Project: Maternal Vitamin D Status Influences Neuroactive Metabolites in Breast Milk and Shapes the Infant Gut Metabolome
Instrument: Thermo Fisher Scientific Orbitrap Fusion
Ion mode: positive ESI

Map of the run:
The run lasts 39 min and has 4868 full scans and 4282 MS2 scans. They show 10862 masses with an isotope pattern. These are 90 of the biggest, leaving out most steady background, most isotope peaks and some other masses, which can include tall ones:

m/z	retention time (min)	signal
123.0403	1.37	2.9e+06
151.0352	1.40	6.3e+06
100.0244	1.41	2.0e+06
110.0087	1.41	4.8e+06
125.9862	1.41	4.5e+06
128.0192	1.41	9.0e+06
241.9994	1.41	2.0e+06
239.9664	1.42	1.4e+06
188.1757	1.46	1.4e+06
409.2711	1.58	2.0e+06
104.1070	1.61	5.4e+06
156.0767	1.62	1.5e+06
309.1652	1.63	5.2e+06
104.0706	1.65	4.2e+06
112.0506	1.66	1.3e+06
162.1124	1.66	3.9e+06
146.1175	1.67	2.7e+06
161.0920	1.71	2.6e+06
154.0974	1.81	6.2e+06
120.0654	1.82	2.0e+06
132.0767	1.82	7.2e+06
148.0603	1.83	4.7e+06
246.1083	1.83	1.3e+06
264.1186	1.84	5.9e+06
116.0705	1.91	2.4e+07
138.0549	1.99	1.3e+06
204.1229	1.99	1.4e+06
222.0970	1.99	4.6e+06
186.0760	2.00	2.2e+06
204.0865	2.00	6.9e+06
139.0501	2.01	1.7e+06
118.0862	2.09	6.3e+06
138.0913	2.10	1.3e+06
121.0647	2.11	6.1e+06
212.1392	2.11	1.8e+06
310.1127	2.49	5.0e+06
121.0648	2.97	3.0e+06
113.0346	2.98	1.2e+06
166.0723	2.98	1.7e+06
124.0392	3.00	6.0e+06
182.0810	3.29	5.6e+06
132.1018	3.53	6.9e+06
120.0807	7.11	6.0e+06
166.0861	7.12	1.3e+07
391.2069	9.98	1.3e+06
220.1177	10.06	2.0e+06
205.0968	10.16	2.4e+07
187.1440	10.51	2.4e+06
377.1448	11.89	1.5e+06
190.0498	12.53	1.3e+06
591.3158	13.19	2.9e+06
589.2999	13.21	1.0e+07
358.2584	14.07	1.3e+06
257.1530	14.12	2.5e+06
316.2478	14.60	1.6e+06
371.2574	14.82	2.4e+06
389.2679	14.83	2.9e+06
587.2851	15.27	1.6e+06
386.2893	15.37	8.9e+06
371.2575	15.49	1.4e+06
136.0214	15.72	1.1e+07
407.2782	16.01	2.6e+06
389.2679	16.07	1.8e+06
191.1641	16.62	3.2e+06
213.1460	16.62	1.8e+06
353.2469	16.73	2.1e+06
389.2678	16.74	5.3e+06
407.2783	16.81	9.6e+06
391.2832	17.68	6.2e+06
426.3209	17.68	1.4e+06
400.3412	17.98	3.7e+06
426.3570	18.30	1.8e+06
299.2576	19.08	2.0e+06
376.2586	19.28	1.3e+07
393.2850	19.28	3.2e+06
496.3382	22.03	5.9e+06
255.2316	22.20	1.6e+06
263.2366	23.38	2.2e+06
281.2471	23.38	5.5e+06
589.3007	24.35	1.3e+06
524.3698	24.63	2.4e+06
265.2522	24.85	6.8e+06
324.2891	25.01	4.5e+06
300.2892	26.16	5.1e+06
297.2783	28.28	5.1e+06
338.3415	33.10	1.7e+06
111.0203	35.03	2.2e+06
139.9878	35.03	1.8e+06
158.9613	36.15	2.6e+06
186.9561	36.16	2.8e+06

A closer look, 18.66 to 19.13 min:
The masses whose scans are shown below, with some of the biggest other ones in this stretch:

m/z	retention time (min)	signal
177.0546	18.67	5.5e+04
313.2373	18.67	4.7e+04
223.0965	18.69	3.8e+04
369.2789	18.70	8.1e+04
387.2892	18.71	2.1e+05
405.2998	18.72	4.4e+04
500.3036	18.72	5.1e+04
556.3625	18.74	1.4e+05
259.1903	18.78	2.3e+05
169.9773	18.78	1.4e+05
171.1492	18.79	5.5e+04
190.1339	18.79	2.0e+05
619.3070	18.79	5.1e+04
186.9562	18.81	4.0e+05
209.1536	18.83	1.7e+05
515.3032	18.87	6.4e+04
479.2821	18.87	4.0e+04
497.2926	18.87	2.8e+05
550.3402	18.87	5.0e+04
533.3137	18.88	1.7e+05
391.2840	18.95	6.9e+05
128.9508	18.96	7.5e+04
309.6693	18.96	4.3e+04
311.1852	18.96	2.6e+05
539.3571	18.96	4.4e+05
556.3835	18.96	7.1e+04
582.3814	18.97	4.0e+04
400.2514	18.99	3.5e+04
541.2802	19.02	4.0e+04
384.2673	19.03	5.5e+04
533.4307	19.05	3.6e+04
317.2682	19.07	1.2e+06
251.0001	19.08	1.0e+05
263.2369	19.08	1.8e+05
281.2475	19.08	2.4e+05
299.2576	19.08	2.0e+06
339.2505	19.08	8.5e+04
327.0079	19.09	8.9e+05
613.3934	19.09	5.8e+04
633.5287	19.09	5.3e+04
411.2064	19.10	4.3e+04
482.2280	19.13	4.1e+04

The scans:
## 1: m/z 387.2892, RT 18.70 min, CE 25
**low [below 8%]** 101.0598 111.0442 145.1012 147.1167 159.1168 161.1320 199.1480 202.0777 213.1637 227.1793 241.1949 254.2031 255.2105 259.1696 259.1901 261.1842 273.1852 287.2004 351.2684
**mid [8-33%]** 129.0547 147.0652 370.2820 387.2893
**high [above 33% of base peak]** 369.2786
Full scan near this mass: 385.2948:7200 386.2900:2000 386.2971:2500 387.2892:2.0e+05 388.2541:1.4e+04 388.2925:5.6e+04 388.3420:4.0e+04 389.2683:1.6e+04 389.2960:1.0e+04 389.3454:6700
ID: Tentative composition C25H39O3+.
Peak formulas, by exact mass:
387.2893: C25H39O3+ precursor
369.2786: C25H37O2+ loss of H2O
351.2684: C25H35O+ loss of 2 H2O
259.1696: C17H23O2+
145.1012: C11H13+
129.0547: C6H9O3+
111.0442: C6H7O2+

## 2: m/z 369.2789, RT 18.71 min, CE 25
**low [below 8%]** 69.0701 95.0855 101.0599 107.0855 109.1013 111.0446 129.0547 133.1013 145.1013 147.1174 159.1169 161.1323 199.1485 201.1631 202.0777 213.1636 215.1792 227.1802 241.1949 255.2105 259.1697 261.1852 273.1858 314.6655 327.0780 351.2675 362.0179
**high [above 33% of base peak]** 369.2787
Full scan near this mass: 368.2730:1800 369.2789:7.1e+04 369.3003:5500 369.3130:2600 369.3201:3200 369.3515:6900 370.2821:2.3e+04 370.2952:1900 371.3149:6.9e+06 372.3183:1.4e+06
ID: Elutes with scan 1, which has this ion among its fragments, so it may be a piece broken off in the ion source. From this scan alone: Ion formula C25H37O2+; adduct and structure open.
Peak formulas, by exact mass:
369.2787: C25H37O2+ precursor
351.2675: C25H35O+ loss of H2O
273.1858: C18H25O2+ loss of C7H12
261.1852: C17H25O2+
259.1697: C17H23O2+
255.2105: C19H27+
241.1949: C18H25+
227.1802: C17H23+
215.1792: C16H23+
213.1636: C16H21+
201.1631: C15H21+
199.1485: C15H19+
161.1323: C12H17+
159.1169: C12H15+
147.1174: C11H15+
145.1013: C11H13+
133.1013: C10H13+
111.0446: C6H7O2+
109.1013: C8H13+
107.0855: C8H11+
101.0599: C5H9O2+
95.0855: C7H11+
69.0701: C5H9+

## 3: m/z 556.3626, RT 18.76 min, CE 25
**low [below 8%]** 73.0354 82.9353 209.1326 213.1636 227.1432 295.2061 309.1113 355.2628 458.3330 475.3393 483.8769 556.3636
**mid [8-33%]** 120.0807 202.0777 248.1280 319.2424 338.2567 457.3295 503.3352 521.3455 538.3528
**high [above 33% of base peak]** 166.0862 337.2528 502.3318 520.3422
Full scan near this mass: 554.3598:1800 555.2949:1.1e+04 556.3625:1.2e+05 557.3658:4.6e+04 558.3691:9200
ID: [M+H]+ of C33H49NO6. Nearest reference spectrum Phe-CA, OC1CCC2(C)C(C1)CC(O)C1C2CC(O)C2(C)C(C(C)CCC(=O)NC(Cc3ccccc3)C(=O)O)CCC12; the fit is partial, so an isomer is as likely.
Peak formulas, by exact mass:
556.3636: C33H50NO6+ precursor
520.3422: C33H46NO4+ loss of 2 H2O
502.3318: C33H44NO3+ loss of 3 H2O
355.2628: C24H35O2+
337.2528: C24H33O+
319.2424: C24H31+
295.2061: C21H27O+
248.1280: C14H18NO3+
227.1432: C16H19O+
213.1636: C16H21+
209.1326: C16H17+
166.0862: C9H12NO2+
120.0807: C8H10N+

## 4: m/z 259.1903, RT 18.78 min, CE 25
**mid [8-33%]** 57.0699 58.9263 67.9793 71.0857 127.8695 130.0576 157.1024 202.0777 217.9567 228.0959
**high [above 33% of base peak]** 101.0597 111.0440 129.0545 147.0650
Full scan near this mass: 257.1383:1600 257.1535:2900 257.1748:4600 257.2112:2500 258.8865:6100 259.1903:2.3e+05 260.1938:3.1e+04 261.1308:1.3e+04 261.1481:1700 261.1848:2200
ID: Likely Mono(2-ethylhexyl) adipate, CCCCC(CC)COC(=O)CCCCC(=O)O or a close isomer (C14H26O4, [M+H]+). Likely class: Fatty Acyls.
Peak formulas, by exact mass:
147.0650: C6H11O4+
129.0545: C6H9O3+
111.0440: C6H7O2+
101.0597: C5H9O2+
71.0857: C5H11+
57.0699: C4H9+
Possible structures for C14H26O4 [M+H]+ (probability):
20% Mono(2-ethylhexyl) adipate, CCCCC(CC)COC(=O)CCCCC(=O)O
4% Diisobutyl adipate, CC(C)COC(=O)CCCCC(=O)OCC(C)C
76% something else

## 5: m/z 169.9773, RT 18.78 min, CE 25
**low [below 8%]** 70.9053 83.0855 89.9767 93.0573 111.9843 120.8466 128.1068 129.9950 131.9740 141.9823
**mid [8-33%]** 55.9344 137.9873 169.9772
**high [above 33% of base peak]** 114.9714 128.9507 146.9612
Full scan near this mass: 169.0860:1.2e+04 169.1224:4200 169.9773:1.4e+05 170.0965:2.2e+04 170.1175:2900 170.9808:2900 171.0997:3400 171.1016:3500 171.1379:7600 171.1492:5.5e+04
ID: Likely inorganic or metal-containing ion.

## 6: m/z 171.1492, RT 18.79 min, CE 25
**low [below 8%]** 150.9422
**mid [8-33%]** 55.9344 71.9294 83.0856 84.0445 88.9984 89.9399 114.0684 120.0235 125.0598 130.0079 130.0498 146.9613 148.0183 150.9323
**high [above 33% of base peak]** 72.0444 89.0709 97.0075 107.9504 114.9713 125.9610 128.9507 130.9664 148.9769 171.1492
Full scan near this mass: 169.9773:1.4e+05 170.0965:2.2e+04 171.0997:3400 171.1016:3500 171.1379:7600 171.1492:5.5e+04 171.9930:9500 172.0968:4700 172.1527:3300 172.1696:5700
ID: Tentative composition C9H19N2O+. Much of the strong signal is not assigned to this ion.

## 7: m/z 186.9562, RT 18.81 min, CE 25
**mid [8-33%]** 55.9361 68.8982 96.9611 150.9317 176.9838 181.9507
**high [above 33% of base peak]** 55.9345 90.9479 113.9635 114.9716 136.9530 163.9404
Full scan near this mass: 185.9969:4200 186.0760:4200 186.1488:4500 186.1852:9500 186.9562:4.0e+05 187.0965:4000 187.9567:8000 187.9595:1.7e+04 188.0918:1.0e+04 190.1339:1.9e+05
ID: Likely inorganic or metal-containing ion.

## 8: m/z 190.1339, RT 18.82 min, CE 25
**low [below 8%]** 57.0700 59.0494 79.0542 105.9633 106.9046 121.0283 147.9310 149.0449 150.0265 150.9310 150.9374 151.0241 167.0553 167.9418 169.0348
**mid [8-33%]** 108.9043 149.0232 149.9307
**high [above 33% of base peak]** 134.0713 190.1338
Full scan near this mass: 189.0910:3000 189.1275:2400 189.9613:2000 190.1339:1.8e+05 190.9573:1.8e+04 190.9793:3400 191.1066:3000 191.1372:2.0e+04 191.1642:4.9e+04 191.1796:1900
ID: Losses from the precursor: C4H8 to 134.0713. Small ions: 134.0713 C7H8N3+.

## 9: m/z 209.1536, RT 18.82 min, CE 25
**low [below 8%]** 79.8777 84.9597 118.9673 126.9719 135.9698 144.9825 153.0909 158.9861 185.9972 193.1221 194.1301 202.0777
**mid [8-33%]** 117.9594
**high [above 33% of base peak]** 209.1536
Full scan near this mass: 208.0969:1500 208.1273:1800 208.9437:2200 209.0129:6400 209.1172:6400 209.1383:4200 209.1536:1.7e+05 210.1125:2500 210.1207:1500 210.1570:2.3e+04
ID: Tentative composition C13H21O2+. This spectrum alone may not be enough to confirm it.

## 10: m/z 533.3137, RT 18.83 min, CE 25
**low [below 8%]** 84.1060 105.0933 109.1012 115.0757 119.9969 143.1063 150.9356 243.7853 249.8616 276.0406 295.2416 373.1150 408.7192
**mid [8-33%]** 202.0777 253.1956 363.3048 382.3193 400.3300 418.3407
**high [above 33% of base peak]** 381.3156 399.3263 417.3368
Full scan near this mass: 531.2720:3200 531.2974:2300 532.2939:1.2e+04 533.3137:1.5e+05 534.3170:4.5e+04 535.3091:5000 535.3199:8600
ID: Ion formula C27H49O8S+; adduct and structure open.

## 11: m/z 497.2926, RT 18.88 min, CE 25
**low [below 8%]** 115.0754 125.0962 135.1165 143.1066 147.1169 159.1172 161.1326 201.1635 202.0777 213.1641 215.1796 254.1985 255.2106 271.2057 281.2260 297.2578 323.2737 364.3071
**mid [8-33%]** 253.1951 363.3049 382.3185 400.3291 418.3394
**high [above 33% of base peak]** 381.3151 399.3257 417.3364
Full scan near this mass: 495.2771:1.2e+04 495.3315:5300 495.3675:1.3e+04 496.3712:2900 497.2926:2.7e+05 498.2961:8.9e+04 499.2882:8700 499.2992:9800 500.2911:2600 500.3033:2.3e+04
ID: Elutes with scan 10, and together they fit one molecule, C27H48O8S, as [M+H]+ there and [M+H-2H2O]+ here. The ion is then C27H45O6S+.
Peak formulas, by exact mass:
417.3364: C27H45O3+ loss of SO3
399.3257: C27H43O2+ loss of H2O4S
281.2260: C21H29+
271.2057: C19H27O+
253.1951: C19H25+
215.1796: C16H23+
143.1066: C8H15O2+

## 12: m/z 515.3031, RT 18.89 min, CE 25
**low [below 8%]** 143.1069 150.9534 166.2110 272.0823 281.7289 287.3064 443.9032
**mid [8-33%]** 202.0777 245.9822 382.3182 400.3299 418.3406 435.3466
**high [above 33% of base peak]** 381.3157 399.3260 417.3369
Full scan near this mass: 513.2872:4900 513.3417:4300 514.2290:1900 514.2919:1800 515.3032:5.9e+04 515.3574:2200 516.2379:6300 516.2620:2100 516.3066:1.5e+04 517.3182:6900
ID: Comes out with scan 10, and together they fit one molecule, C27H48O8S, as [M+H]+ there and [M+H-H2O]+ here. That would make the ion C27H47O7S+.

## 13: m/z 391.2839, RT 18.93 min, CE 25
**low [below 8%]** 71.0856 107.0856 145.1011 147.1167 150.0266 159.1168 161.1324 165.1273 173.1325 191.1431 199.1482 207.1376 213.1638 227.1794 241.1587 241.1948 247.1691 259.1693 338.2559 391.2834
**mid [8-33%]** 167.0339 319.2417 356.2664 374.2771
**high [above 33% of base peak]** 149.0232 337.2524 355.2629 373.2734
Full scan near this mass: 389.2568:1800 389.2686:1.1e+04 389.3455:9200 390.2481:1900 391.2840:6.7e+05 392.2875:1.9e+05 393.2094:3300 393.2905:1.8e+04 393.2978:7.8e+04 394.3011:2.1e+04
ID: Likely 12-Ketolithocholic acid, CC(CCC(=O)O)C1CCC2C3CCC4CC(O)CCC4(C)C3CC(=O)C12C or a close isomer (C24H38O4, [M+H]+).
Peak formulas, by exact mass:
391.2834: C24H39O4+ precursor
373.2734: C24H37O3+ loss of H2O
355.2629: C24H35O2+ loss of 2 H2O
337.2524: C24H33O+ loss of 3 H2O
319.2417: C24H31+
199.1482: C15H19+
173.1325: C13H17+
167.0339: C8H7O4+
159.1168: C12H15+
149.0232: C8H5O3+
147.1167: C11H15+
71.0856: C5H11+
Possible structures for C24H38O4 [M+H]+ (probability):
14% 12-Ketolithocholic acid, CC(CCC(=O)O)C1CCC2C3CCC4CC(O)CCC4(C)C3CC(=O)C12C
12% 3beta-Hydroxy-11-oxo-5beta-cholan-24-oic Acid, CC(CCC(=O)O)C1CCC2C3CCC4CC(O)CCC4(C)C3C(=O)CC12C
6% 3alpha,7beta-Dihydroxy-5beta-chol-22-en-24-oic Acid, CC(C=CC(=O)O)C1CCC2C3C(O)CC4CC(O)CCC4(C)C3CCC12C
5% 7beta-Hydroxy-12-oxo-5beta-cholan-24-oic Acid, CC(CCC(=O)O)C1CCC2C3C(O)CC4CCCCC4(C)C3CC(=O)C12C
63% something else

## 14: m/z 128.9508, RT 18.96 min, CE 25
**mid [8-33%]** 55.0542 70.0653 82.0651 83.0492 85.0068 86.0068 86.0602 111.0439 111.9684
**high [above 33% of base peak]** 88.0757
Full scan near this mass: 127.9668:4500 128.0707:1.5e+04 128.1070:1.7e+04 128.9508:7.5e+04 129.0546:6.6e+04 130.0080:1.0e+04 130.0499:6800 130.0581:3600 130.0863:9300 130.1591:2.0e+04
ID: Not annotated. The spectrum may be mixed.

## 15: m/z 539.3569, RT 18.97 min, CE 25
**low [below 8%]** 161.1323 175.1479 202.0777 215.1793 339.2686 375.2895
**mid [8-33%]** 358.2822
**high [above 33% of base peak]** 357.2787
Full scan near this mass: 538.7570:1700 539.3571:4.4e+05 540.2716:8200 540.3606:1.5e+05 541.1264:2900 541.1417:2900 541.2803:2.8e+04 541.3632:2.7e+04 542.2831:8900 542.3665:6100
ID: Tentative composition C28H52NaO8+. This ion alone may not settle the call.

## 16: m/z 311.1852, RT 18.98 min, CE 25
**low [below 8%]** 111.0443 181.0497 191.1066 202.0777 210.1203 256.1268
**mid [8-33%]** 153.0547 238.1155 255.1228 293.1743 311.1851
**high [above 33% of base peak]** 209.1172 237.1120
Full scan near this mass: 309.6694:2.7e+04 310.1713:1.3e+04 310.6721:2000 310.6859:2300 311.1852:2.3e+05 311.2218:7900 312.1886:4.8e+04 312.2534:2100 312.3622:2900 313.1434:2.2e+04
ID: C17H27O5+; most likely C17H26O5 as [M+H]+. No structure assigned.
Peak formulas, by exact mass:
311.1851: C17H27O5+ precursor
293.1743: C17H25O4+ loss of H2O
255.1228: C13H19O5+ loss of C4H8
237.1120: C13H17O4+ loss of C4H10O
209.1172: C12H17O3+
153.0547: C8H9O3+

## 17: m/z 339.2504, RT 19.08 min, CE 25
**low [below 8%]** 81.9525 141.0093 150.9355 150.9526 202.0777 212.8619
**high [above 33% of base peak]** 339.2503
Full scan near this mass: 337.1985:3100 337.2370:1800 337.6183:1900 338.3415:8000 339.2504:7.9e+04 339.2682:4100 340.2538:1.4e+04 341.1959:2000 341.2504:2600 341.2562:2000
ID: Ion formula C18H36NaO4+; adduct and structure open. This ion alone may not settle the call.

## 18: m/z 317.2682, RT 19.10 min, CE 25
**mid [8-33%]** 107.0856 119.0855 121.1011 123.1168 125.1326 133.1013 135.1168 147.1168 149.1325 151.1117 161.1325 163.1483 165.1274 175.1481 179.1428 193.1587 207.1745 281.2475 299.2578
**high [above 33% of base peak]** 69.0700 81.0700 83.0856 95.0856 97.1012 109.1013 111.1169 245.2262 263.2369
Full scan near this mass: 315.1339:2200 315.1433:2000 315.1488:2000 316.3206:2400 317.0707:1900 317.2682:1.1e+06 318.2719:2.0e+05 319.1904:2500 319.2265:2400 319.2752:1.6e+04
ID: Appears at about the same time as scan 17, and the two masses fit one molecule, C18H36O4, as [M+Na]+ there and [M+H]+ here. That would make the ion C18H37O4+.
Peak formulas, by exact mass:
299.2578: C18H35O3+ loss of H2O
281.2475: C18H33O2+ loss of 2 H2O
263.2369: C18H31O+ loss of 3 H2O
245.2262: C18H29+
165.1274: C11H17O+
163.1483: C12H19+
161.1325: C12H17+
151.1117: C10H15O+
149.1325: C11H17+
147.1168: C11H15+
135.1168: C10H15+
133.1013: C10H13+
125.1326: C9H17+
123.1168: C9H15+
121.1011: C9H13+
119.0855: C9H11+
111.1169: C8H15+
109.1013: C8H13+
107.0856: C8H11+
97.1012: C7H13+
95.0856: C7H11+
83.0856: C6H11+
81.0700: C6H9+
69.0700: C5H9+

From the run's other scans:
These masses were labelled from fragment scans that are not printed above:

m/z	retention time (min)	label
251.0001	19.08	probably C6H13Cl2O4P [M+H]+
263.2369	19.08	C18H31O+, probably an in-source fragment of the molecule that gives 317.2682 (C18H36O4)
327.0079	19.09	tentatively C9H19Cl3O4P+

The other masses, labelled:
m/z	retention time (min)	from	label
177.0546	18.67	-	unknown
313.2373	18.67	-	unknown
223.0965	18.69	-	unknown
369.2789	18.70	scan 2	C25H37O2+
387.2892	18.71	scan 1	tentatively C25H39O3+
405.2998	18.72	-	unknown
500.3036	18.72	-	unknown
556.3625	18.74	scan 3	tentatively Phe-CA or an isomer, C33H49NO6 [M+H]+
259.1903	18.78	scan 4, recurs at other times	likely Mono(2-ethylhexyl) adipate or an isomer, C14H26O4 [M+H]+, usually a lab contaminant (perhaps background, or a peak's tail)
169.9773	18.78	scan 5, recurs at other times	probably an inorganic or metal-containing ion (perhaps background, or a peak's tail)
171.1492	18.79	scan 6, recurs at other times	tentatively C9H19N2O+ (the spectrum may be mixed) (perhaps background, or a peak's tail)
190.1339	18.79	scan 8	unknown
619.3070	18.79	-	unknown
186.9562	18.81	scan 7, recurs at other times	probably an inorganic or metal-containing ion (perhaps background, or a peak's tail)
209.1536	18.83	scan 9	tentatively C13H21O2+
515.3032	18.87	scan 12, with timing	probably [M+H-H2O]+ of the molecule that gives 533.3137 (C27H48O8S)
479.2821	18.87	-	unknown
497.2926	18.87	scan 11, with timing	probably [M+H-2H2O]+ of the molecule that gives 533.3137 (C27H48O8S)
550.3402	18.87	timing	probably [M+NH4]+ of the molecule that gives 533.3137 (C27H48O8S)
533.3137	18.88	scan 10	probably C27H49O8S+, which with 550.3402, 515.3032 and 497.2926 fits [M+H]+ of C27H48O8S
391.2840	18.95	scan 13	likely 12-Ketolithocholic acid or an isomer, C24H38O4 [M+H]+
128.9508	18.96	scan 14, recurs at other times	unknown (perhaps background, or a peak's tail)
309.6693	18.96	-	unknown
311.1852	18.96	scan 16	probably C17H26O5 [M+H]+
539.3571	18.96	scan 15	tentatively C28H52NaO8+
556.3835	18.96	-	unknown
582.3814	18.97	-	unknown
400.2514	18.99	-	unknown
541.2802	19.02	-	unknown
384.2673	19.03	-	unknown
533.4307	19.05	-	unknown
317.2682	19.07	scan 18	probably C18H36O4 [M+H]+
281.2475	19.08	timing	probably [M+H-2H2O]+ of the molecule that gives 317.2682 (C18H36O4)
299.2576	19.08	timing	probably [M+H-H2O]+ of the molecule that gives 317.2682 (C18H36O4)
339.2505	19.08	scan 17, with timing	probably [M+Na]+ of the molecule that gives 317.2682 (C18H36O4)
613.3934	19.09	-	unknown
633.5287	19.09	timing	probably [2M+H]+ of the molecule that gives 317.2682 (C18H36O4)
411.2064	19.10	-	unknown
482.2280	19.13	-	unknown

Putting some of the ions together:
- At 18.88 min, 4 masses probably come from one molecule, C27H48O8S: 533.3137 [M+H]+, 550.3402 [M+NH4]+, 515.3032 [M+H-H2O]+ and 497.2926 [M+H-2H2O]+.
- At 19.07 min, 6 masses probably come from one molecule, C18H36O4: 317.2682 [M+H]+, 339.2505 [M+Na]+, 299.2576 [M+H-H2O]+, 281.2475 [M+H-2H2O]+, 633.5287 [2M+H]+ and 263.2369 fragment.